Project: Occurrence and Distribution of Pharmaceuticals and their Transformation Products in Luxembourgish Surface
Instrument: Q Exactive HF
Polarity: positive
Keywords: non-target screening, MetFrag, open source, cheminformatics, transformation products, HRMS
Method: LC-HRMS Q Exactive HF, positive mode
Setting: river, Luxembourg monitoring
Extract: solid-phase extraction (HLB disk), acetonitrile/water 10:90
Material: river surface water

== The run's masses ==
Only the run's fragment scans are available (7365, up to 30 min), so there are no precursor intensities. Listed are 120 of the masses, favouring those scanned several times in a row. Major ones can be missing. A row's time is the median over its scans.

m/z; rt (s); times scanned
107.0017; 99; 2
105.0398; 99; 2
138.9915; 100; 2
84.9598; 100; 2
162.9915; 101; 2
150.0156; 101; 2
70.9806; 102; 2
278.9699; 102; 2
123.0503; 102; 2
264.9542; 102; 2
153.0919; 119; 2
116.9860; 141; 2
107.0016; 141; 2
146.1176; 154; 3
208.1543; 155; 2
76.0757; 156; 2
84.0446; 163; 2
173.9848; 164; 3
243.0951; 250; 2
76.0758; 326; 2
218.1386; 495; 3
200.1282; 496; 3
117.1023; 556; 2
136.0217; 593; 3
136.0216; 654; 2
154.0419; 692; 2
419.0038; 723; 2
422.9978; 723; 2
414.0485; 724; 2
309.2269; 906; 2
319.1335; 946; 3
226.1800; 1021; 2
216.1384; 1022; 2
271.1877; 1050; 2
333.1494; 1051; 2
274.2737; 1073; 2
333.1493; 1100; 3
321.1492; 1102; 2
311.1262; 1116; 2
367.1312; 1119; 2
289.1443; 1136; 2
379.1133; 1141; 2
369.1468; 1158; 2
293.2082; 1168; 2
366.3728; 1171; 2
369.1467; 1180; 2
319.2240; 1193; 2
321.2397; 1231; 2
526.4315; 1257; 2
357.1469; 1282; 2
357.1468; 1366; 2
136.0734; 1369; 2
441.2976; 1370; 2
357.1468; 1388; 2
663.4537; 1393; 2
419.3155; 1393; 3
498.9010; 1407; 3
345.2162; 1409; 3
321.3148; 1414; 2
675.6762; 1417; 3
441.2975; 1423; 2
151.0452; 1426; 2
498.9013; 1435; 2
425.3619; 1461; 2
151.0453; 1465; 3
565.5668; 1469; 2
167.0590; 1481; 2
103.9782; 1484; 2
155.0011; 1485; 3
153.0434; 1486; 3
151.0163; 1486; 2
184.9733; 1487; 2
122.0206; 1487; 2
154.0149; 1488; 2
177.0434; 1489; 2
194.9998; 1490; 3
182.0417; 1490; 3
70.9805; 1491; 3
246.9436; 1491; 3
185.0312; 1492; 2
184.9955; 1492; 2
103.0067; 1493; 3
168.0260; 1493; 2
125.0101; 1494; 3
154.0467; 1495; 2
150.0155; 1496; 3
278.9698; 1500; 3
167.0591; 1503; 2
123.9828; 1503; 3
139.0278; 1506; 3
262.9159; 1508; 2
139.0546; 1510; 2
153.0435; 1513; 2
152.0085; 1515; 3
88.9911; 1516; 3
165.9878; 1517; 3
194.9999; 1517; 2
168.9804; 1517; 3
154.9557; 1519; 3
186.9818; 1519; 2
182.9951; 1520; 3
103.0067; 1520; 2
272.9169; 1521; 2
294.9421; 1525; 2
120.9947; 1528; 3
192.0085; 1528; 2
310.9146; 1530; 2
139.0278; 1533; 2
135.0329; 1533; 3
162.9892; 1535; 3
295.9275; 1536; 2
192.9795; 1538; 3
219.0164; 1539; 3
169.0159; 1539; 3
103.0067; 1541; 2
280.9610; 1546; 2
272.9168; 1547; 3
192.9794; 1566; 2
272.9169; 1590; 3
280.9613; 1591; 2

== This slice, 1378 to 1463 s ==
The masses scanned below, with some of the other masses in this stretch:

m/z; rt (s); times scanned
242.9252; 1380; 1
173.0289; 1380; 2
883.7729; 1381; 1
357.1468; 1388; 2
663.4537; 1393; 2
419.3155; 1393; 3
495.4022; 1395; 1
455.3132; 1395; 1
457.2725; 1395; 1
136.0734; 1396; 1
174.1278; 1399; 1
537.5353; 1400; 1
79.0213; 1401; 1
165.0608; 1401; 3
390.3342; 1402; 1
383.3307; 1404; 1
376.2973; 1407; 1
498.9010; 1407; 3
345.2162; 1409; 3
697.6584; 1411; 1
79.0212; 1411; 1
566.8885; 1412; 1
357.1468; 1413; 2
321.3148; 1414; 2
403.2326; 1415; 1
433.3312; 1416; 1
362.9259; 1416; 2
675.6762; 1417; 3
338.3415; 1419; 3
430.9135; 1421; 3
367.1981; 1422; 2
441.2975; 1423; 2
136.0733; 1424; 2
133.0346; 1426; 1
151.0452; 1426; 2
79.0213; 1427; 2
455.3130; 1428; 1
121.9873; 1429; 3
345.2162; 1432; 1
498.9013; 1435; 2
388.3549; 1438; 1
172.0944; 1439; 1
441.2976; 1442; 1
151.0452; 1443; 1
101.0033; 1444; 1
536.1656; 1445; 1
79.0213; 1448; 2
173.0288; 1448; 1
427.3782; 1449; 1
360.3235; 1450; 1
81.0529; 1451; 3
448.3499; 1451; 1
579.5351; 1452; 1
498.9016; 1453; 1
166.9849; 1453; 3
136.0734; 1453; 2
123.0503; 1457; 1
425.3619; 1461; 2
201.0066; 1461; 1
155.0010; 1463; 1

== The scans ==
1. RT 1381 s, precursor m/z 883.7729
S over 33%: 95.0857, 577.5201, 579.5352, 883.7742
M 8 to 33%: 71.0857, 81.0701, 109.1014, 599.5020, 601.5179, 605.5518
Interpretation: Ion C55H104NaO6+, likely [M+Na]+ of C55H104O6; structure open. Estimated probability 0.92. Likely class: Glycerolipids.
Fragment ions: m/z 883.7742 C55H104NaO6+ (precursor) | m/z 599.5020 C37H68NaO4+ | m/z 109.1014 C8H13+ | m/z 95.0857 C7H11+ | m/z 81.0701 C6H9+ | m/z 71.0857 C5H11+

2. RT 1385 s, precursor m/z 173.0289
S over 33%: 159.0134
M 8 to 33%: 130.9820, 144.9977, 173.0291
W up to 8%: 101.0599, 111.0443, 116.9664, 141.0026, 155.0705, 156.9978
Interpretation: Precursor loses C2H4 to 144.9977, C3H6 to 130.9820.

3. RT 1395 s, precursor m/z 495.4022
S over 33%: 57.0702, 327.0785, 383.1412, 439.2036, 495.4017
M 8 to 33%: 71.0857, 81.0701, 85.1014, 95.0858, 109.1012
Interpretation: Small ions: 109.1012 C8H13+, 95.0858 C7H11+, 85.1014 C6H13+, 81.0701 C6H9+, 71.0857 C5H11+, 57.0702 C4H9+.

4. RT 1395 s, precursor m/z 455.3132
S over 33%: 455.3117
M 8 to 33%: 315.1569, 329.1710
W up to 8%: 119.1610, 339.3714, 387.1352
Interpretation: Tentative composition C27H44NaO4+.

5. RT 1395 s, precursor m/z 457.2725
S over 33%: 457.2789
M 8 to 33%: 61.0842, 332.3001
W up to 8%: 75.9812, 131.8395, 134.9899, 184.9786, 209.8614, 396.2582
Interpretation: Tentative composition C26H42KO4+. This ion alone may not settle the call.

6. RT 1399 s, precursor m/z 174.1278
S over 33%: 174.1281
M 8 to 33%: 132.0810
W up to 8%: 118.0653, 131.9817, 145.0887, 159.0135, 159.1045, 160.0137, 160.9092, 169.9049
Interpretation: [M+H]+ of C12H15N; best candidate, uncertain: 2,2,4-Trimethyl-1,2-dihydroquinoline, CC1=CC(C)(C)Nc2ccccc21. Estimated probability 0.67.
Fragment ions: m/z 174.1281 C12H16N+ (precursor) | m/z 159.1045 C11H13N+• | m/z 145.0887 C10H11N+• | m/z 132.0810 C9H10N+ (C3H6 lost) | m/z 118.0653 C8H8N+ (C4H8 lost)
Candidates for C12H15N [M+H]+, with the chance of each: 2,2,4-Trimethyl-1,2-dihydroquinoline, CC1=CC(C)(C)Nc2ccccc21 (0.67) | none of these (0.33)

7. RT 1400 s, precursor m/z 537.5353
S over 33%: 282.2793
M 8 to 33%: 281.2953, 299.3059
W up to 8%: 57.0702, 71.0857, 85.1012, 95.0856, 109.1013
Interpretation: Likely N-[2-(hexadecanoylamino)ethyl]hexadecanamide, CCCCCCCCCCCCCCCC(=O)NCCNC(=O)CCCCCCCCCCCCCCC or a close isomer (C34H68N2O2, [M+H]+). Estimated probability 0.73. Likely class: Fatty Acyls.
Fragment ions: m/z 299.3059 C18H39N2O+ | m/z 282.2793 C18H36NO+ | m/z 281.2953 C18H37N2+

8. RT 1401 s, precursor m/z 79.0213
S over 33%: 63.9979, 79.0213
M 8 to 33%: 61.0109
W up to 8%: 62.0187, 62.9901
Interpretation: C2H6OS, seen as [M+H]+; assigned to Dimethyl sulfoxide, C[S+](C)[O-]. Estimated probability 0.90.
Fragment ions: m/z 79.0213 C2H7OS+ (precursor) | m/z 61.0109 C2H5S+ (H2O lost)
Candidates for C2H6OS [M+H]+, with the chance of each: Dimethyl sulfoxide, C[S+](C)[O-] (0.90) | none of these (0.10)

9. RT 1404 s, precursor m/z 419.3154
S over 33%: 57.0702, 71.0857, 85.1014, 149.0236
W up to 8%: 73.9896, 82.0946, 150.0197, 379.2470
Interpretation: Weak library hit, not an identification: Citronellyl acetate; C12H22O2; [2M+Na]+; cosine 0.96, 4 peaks. Candidate ion formulas, none certain: C26H43O4+, score 0.83. Under C26H43O4+: assigned product ions: 149.0236 C8H5O3+, 85.1014 C6H13+, 71.0857 C5H11+, 57.0702 C4H9+.

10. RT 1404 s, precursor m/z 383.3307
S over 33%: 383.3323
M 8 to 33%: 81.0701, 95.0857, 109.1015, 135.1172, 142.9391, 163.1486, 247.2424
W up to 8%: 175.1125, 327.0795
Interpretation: Formula C27H42O, ion [M+H]+. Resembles Cholest-4,6-Dien-3-One (C(C)(C)CCCC(C)C1CCC2C3C=CC4=CC(=O)CCC4(C)C3CCC12C) but not peak for peak; possibly an isomer. Could also be CC(C)CCCC(C)C1CCC2C3=CC=C4CC(=O)CCC4(C)C3CCC21C. Belongs to Steroids and steroid derivatives.
Fragment ions: m/z 383.3323 C27H43O+ (precursor) | m/z 247.2424 C18H31+ | m/z 175.1125 C12H15O+ | m/z 163.1486 C12H19+ | m/z 135.1172 C10H15+ | m/z 109.1015 C8H13+ | m/z 95.0857 C7H11+ | m/z 81.0701 C6H9+

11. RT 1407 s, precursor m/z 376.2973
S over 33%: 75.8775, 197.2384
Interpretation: The ion is C22H43KNO+. This ion alone may not settle the call.

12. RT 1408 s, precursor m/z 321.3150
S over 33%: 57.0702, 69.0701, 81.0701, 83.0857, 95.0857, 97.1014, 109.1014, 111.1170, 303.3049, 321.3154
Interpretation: The ion is C22H41O+. Estimated probability 1.00. Likely class: Fatty Acyls.
Fragment ions: m/z 321.3154 C22H41O+ (precursor) | m/z 303.3049 C22H39+ (H2O lost) | m/z 111.1170 C8H15+ | m/z 109.1014 C8H13+ | m/z 97.1014 C7H13+ | m/z 95.0857 C7H11+ | m/z 83.0857 C6H11+ | m/z 81.0701 C6H9+ | m/z 69.0701 C5H9+ | m/z 57.0702 C4H9+

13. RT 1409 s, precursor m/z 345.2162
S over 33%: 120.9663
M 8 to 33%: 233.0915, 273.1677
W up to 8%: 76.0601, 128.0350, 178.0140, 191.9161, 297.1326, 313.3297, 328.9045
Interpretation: Tentative composition C16H35NaO4P+. This ion alone may not settle the call.

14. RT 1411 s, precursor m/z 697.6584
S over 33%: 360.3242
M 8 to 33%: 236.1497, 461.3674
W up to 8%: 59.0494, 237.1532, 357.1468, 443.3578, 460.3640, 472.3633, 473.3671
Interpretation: The ion is C44H86N2NaO2+. This ion alone may not settle the call. Estimated probability 0.97.
Fragment ions: m/z 360.3242 C22H43NNaO+

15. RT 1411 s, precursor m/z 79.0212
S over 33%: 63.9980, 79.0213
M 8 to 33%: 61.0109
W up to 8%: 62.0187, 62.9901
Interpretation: C2H6OS, seen as [M+H]+; assigned to Dimethyl sulfoxide, C[S+](C)[O-]. Estimated probability 0.90.
Fragment ions: m/z 79.0213 C2H7OS+ (precursor) | m/z 61.0109 C2H5S+ (H2O lost)
Candidates for C2H6OS [M+H]+, with the chance of each: Dimethyl sulfoxide, C[S+](C)[O-] (0.90) | none of these (0.10)

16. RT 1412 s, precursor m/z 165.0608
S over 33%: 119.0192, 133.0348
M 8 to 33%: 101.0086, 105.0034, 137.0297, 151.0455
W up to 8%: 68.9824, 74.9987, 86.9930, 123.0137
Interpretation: Likely magnesium adduct ion: MgC4H13O5+. Estimated probability 0.94.

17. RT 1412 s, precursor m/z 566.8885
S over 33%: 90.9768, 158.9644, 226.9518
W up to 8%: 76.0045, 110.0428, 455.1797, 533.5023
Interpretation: Reads as salt cluster ion. Estimated probability 0.80.

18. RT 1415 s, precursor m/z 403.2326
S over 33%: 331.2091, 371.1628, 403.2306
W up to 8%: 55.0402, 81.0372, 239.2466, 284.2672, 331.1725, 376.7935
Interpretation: Tentative composition C18H36NaO8+. This scan alone may not settle the call.

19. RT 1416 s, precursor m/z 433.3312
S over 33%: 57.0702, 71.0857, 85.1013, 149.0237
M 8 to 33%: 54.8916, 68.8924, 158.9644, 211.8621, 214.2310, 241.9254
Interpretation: Ion C27H45O4+, likely [M+H]+ of C27H44O4; structure open. Estimated probability 0.90. Likely class: Benzene and substituted derivatives.
Fragment ions: m/z 149.0237 C8H5O3+ | m/z 85.1013 C6H13+ | m/z 71.0857 C5H11+ | m/z 57.0702 C4H9+
Candidates for C27H44O4 [M+H]+, with the chance of each: CC(C)CCCCCCCOC(=O)c1ccccc1C(=O)OCCCCCCC(C)C (0.14) | 2-O-decyl 1-O-nonyl benzene-1,2-dicarboxylate, CCCCCCCCCCOC(=O)c1ccccc1C(=O)OCCCCCCCCC (0.09) | none of these (0.77)

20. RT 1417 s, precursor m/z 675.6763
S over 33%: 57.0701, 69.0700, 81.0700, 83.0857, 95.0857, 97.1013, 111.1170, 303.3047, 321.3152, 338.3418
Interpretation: The ion is C44H87N2O2+. Estimated probability 0.99. Likely class: Fatty Acyls.
Fragment ions: m/z 338.3418 C22H44NO+ | m/z 321.3152 C22H41O+ | m/z 303.3047 C22H39+ | m/z 111.1170 C8H15+ | m/z 97.1013 C7H13+ | m/z 95.0857 C7H11+ | m/z 83.0857 C6H11+ | m/z 81.0700 C6H9+ | m/z 69.0700 C5H9+ | m/z 57.0701 C4H9+

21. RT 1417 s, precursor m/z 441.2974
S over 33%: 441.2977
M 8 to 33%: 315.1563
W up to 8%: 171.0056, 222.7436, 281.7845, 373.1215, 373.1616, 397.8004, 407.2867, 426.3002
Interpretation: Tentatively Diisononyl phthalate, CC(C)CCCCCCOC(=O)c1ccccc1C(=O)OCCCCCCC(C)C or a related isomer (C26H42O4, [M+Na]+).

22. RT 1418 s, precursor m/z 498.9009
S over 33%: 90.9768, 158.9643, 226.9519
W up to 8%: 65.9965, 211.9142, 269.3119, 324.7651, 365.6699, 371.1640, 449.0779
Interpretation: Reads as salt cluster ion. Estimated probability 0.96.

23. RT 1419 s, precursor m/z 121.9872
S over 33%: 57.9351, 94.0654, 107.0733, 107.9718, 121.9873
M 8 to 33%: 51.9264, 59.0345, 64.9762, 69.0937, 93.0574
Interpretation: Reads as inorganic or metal-containing ion. Estimated probability 0.80.

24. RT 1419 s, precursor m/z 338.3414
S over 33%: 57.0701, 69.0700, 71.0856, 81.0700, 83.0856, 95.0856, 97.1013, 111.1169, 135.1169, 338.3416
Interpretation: The ion is C22H44NO+. Estimated probability 1.00. Likely class: Fatty Acyls. Possibly formed in the source.
Fragment ions: m/z 338.3416 C22H44NO+ (precursor) | m/z 135.1169 C10H15+ | m/z 111.1169 C8H15+ | m/z 97.1013 C7H13+ | m/z 95.0856 C7H11+ | m/z 83.0856 C6H11+ | m/z 81.0700 C6H9+ | m/z 71.0856 C5H11+ | m/z 69.0700 C5H9+ | m/z 57.0701 C4H9+

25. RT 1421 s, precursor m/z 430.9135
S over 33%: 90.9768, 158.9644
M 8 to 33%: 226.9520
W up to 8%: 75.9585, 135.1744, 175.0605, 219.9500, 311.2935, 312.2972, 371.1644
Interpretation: Reads as salt cluster ion. Estimated probability 0.84.

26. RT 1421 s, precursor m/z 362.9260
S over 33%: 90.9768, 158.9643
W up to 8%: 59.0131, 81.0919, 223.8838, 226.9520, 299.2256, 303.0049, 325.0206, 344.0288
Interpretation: Reads as salt cluster ion. Estimated probability 0.94.

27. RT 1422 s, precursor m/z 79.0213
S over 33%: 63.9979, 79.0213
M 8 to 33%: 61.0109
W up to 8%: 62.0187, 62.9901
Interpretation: C2H6OS, seen as [M+H]+; assigned to Dimethyl sulfoxide, C[S+](C)[O-]. Estimated probability 0.90.
Fragment ions: m/z 79.0213 C2H7OS+ (precursor) | m/z 61.0109 C2H5S+ (H2O lost)
Candidates for C2H6OS [M+H]+, with the chance of each: Dimethyl sulfoxide, C[S+](C)[O-] (0.90) | none of these (0.10)

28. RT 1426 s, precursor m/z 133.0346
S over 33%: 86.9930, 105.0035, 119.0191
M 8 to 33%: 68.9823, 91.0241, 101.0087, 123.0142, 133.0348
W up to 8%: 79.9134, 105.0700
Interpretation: Likely magnesium adduct ion: MgC3H9O4+. Estimated probability 0.97.

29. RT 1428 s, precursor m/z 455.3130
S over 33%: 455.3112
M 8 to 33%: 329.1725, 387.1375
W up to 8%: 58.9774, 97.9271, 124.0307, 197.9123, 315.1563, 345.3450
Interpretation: Tentative composition C27H44NaO4+.

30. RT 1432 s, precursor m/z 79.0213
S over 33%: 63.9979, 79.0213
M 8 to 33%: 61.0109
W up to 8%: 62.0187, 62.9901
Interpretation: C2H6OS, seen as [M+H]+; assigned to Dimethyl sulfoxide, C[S+](C)[O-]. Estimated probability 0.90.
Fragment ions: m/z 79.0213 C2H7OS+ (precursor) | m/z 61.0109 C2H5S+ (H2O lost)
Candidates for C2H6OS [M+H]+, with the chance of each: Dimethyl sulfoxide, C[S+](C)[O-] (0.90) | none of these (0.10)

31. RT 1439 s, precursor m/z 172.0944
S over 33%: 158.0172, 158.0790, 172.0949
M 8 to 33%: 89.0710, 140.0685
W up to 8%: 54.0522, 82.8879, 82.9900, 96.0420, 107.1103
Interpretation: Likely magnesium adduct ion: MgC7H16O3+. Estimated probability 0.76.

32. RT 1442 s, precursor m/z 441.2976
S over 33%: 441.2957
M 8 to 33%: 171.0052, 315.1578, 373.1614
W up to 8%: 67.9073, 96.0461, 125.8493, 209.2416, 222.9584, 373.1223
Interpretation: Tentatively Diisononyl phthalate, CC(C)CCCCCCOC(=O)c1ccccc1C(=O)OCCCCCCC(C)C or a related isomer (C26H42O4, [M+Na]+).

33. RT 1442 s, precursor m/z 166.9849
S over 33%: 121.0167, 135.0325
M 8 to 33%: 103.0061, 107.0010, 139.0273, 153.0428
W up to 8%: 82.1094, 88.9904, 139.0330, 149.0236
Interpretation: Reads as inorganic or metal-containing ion. This scan alone may not settle the call. Estimated probability 0.78.

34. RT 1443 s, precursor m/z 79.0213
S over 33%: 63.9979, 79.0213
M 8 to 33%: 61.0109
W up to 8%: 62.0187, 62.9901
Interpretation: C2H6OS, seen as [M+H]+; assigned to Dimethyl sulfoxide, C[S+](C)[O-]. Estimated probability 0.90.
Fragment ions: m/z 79.0213 C2H7OS+ (precursor) | m/z 61.0109 C2H5S+ (H2O lost)
Candidates for C2H6OS [M+H]+, with the chance of each: Dimethyl sulfoxide, C[S+](C)[O-] (0.90) | none of these (0.10)

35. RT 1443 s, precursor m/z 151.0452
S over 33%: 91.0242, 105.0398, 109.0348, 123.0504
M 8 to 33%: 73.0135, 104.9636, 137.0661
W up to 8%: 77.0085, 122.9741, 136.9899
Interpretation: Precursor loses CO to 123.0504, C2H2O to 109.0348, CH2O2 to 105.0398, C2H4O2 to 91.0242.

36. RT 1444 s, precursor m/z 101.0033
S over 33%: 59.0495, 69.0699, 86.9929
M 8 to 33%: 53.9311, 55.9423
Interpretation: The ion is C2H6NaOS+. This ion alone may not settle the call.

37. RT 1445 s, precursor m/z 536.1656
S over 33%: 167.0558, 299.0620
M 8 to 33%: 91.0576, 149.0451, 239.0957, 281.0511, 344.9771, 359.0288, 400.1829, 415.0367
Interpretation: Reads as siloxane background ion. Estimated probability 0.95.

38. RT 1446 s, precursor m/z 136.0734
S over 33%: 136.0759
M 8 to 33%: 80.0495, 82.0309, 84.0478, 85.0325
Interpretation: Tentative composition C6H11NNaO+. This scan alone may not settle the call.

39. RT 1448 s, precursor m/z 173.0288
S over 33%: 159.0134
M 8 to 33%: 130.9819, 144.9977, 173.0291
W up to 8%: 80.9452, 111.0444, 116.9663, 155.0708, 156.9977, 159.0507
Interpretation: Likely magnesium adduct ion: MgC4H6N4ONa+. This scan alone may not settle the call. Estimated probability 0.82.

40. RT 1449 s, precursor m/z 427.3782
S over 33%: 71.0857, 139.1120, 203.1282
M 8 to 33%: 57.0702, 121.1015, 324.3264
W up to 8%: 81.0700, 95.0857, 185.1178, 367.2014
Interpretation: Ion C26H51O4+, likely [M+H]+ of C26H50O4; structure open. Estimated probability 0.98. Likely class: Fatty Acyls.
Fragment ions: m/z 203.1282 C10H19O4+ | m/z 185.1178 C10H17O3+ | m/z 139.1120 C9H15O+ | m/z 121.1015 C9H13+ | m/z 95.0857 C7H11+ | m/z 81.0700 C6H9+ | m/z 71.0857 C5H11+ | m/z 57.0702 C4H9+

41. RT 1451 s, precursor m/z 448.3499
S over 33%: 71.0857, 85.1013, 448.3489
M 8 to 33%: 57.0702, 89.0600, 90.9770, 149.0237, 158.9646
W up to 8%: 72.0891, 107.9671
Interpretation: [M+Na]+ of C26H48O4; best candidate, uncertain: DINCH, CC(C)CCCCCCOC(=O)C1CCCCC1C(=O)OCCCCCCC(C)C. The selected precursor is its M+1 isotope peak. Estimated probability 0.52.

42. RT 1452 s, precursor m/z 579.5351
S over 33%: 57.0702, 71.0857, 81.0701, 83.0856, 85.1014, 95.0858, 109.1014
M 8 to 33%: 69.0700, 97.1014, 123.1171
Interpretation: The ion is C37H71O4+. Estimated probability 1.00. Likely class: Glycerolipids.
Fragment ions: m/z 123.1171 C9H15+ | m/z 109.1014 C8H13+ | m/z 97.1014 C7H13+ | m/z 95.0858 C7H11+ | m/z 85.1014 C6H13+ | m/z 83.0856 C6H11+ | m/z 81.0701 C6H9+ | m/z 71.0857 C5H11+ | m/z 69.0700 C5H9+ | m/z 57.0702 C4H9+

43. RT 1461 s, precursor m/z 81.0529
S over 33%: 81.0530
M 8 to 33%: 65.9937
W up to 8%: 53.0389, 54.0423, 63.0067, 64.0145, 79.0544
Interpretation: Unassigned.

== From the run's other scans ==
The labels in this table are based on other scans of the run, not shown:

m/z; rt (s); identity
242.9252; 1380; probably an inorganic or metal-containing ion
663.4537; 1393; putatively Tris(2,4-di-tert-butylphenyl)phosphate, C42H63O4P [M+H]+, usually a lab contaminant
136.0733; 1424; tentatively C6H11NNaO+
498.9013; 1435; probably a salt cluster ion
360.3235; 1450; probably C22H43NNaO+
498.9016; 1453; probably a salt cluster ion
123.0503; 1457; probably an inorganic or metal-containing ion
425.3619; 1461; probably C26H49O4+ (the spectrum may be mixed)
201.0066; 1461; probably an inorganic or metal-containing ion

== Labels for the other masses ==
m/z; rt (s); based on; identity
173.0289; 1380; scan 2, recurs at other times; not assigned (perhaps background, or a peak's tail)
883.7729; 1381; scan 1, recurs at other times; probably C55H104O6 [M+Na]+ (perhaps background, or a peak's tail)
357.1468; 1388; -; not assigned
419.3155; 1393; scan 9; not assigned
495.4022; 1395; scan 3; not assigned
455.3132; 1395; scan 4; tentatively C27H44NaO4+
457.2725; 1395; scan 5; tentatively C26H42KO4+
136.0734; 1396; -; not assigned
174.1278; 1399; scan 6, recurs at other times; tentatively 2,2,4-Trimethyl-1,2-dihydroquinoline, C12H15N [M+H]+, usually a lab contaminant (perhaps background, or a peak's tail)
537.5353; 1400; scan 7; likely N-[2-(hexadecanoylamino)ethyl]hexadecanamide or an isomer, C34H68N2O2 [M+H]+, usually a lab contaminant
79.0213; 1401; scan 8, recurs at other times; Dimethyl sulfoxide, C2H6OS [M+H]+, usually a lab contaminant (perhaps background, or a peak's tail)
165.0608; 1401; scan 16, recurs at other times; probably a magnesium adduct ion (perhaps background, or a peak's tail)
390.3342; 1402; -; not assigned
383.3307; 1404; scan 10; tentatively Cholest-4,6-Dien-3-One or an isomer, C27H42O [M+H]+
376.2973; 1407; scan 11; probably C22H43KNO+
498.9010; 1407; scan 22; probably a salt cluster ion
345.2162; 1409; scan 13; tentatively C16H35NaO4P+
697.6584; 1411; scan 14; probably C44H86N2NaO2+
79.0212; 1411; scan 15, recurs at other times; Dimethyl sulfoxide, C2H6OS [M+H]+, usually a lab contaminant (perhaps background, or a peak's tail)
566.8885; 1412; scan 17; probably a salt cluster ion
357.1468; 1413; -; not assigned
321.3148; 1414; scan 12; C22H41O+
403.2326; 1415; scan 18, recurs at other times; tentatively C18H36NaO8+ (perhaps background, or a peak's tail)
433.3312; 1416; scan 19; probably C27H44O4 [M+H]+
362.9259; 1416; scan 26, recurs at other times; probably a salt cluster ion (perhaps background, or a peak's tail)
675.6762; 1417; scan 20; C44H87N2O2+
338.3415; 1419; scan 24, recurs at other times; C22H44NO+ (perhaps background, or a peak's tail)
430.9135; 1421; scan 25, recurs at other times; probably a salt cluster ion (perhaps background, or a peak's tail)
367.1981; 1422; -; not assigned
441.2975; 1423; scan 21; tentatively Diisononyl phthalate or an isomer, C26H42O4 [M+Na]+, usually a lab contaminant
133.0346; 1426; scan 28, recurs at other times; probably a magnesium adduct ion (perhaps background, or a peak's tail)
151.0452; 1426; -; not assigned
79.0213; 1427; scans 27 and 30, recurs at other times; Dimethyl sulfoxide, C2H6OS [M+H]+, usually a lab contaminant (perhaps background, or a peak's tail)
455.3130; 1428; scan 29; tentatively C27H44NaO4+
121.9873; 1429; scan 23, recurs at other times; probably an inorganic or metal-containing ion (perhaps background, or a peak's tail)
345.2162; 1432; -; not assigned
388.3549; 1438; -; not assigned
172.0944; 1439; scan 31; probably a magnesium adduct ion
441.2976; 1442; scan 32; tentatively Diisononyl phthalate or an isomer, C26H42O4 [M+Na]+, usually a lab contaminant
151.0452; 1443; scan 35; not assigned
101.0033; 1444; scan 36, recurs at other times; probably C2H6NaOS+ (perhaps background, or a peak's tail)
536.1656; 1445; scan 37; probably a siloxane background ion
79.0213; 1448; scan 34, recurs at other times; Dimethyl sulfoxide, C2H6OS [M+H]+, usually a lab contaminant (perhaps background, or a peak's tail)
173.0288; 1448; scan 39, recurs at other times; probably a magnesium adduct ion (perhaps background, or a peak's tail)
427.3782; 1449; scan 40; probably C26H50O4 [M+H]+
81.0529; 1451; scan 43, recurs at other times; not assigned (perhaps background, or a peak's tail)
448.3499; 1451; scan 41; perhaps an isotope peak of C26H48NaO4+
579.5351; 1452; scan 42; C37H71O4+
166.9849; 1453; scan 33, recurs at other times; probably an inorganic or metal-containing ion (perhaps background, or a peak's tail)
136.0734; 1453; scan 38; tentatively C6H11NNaO+
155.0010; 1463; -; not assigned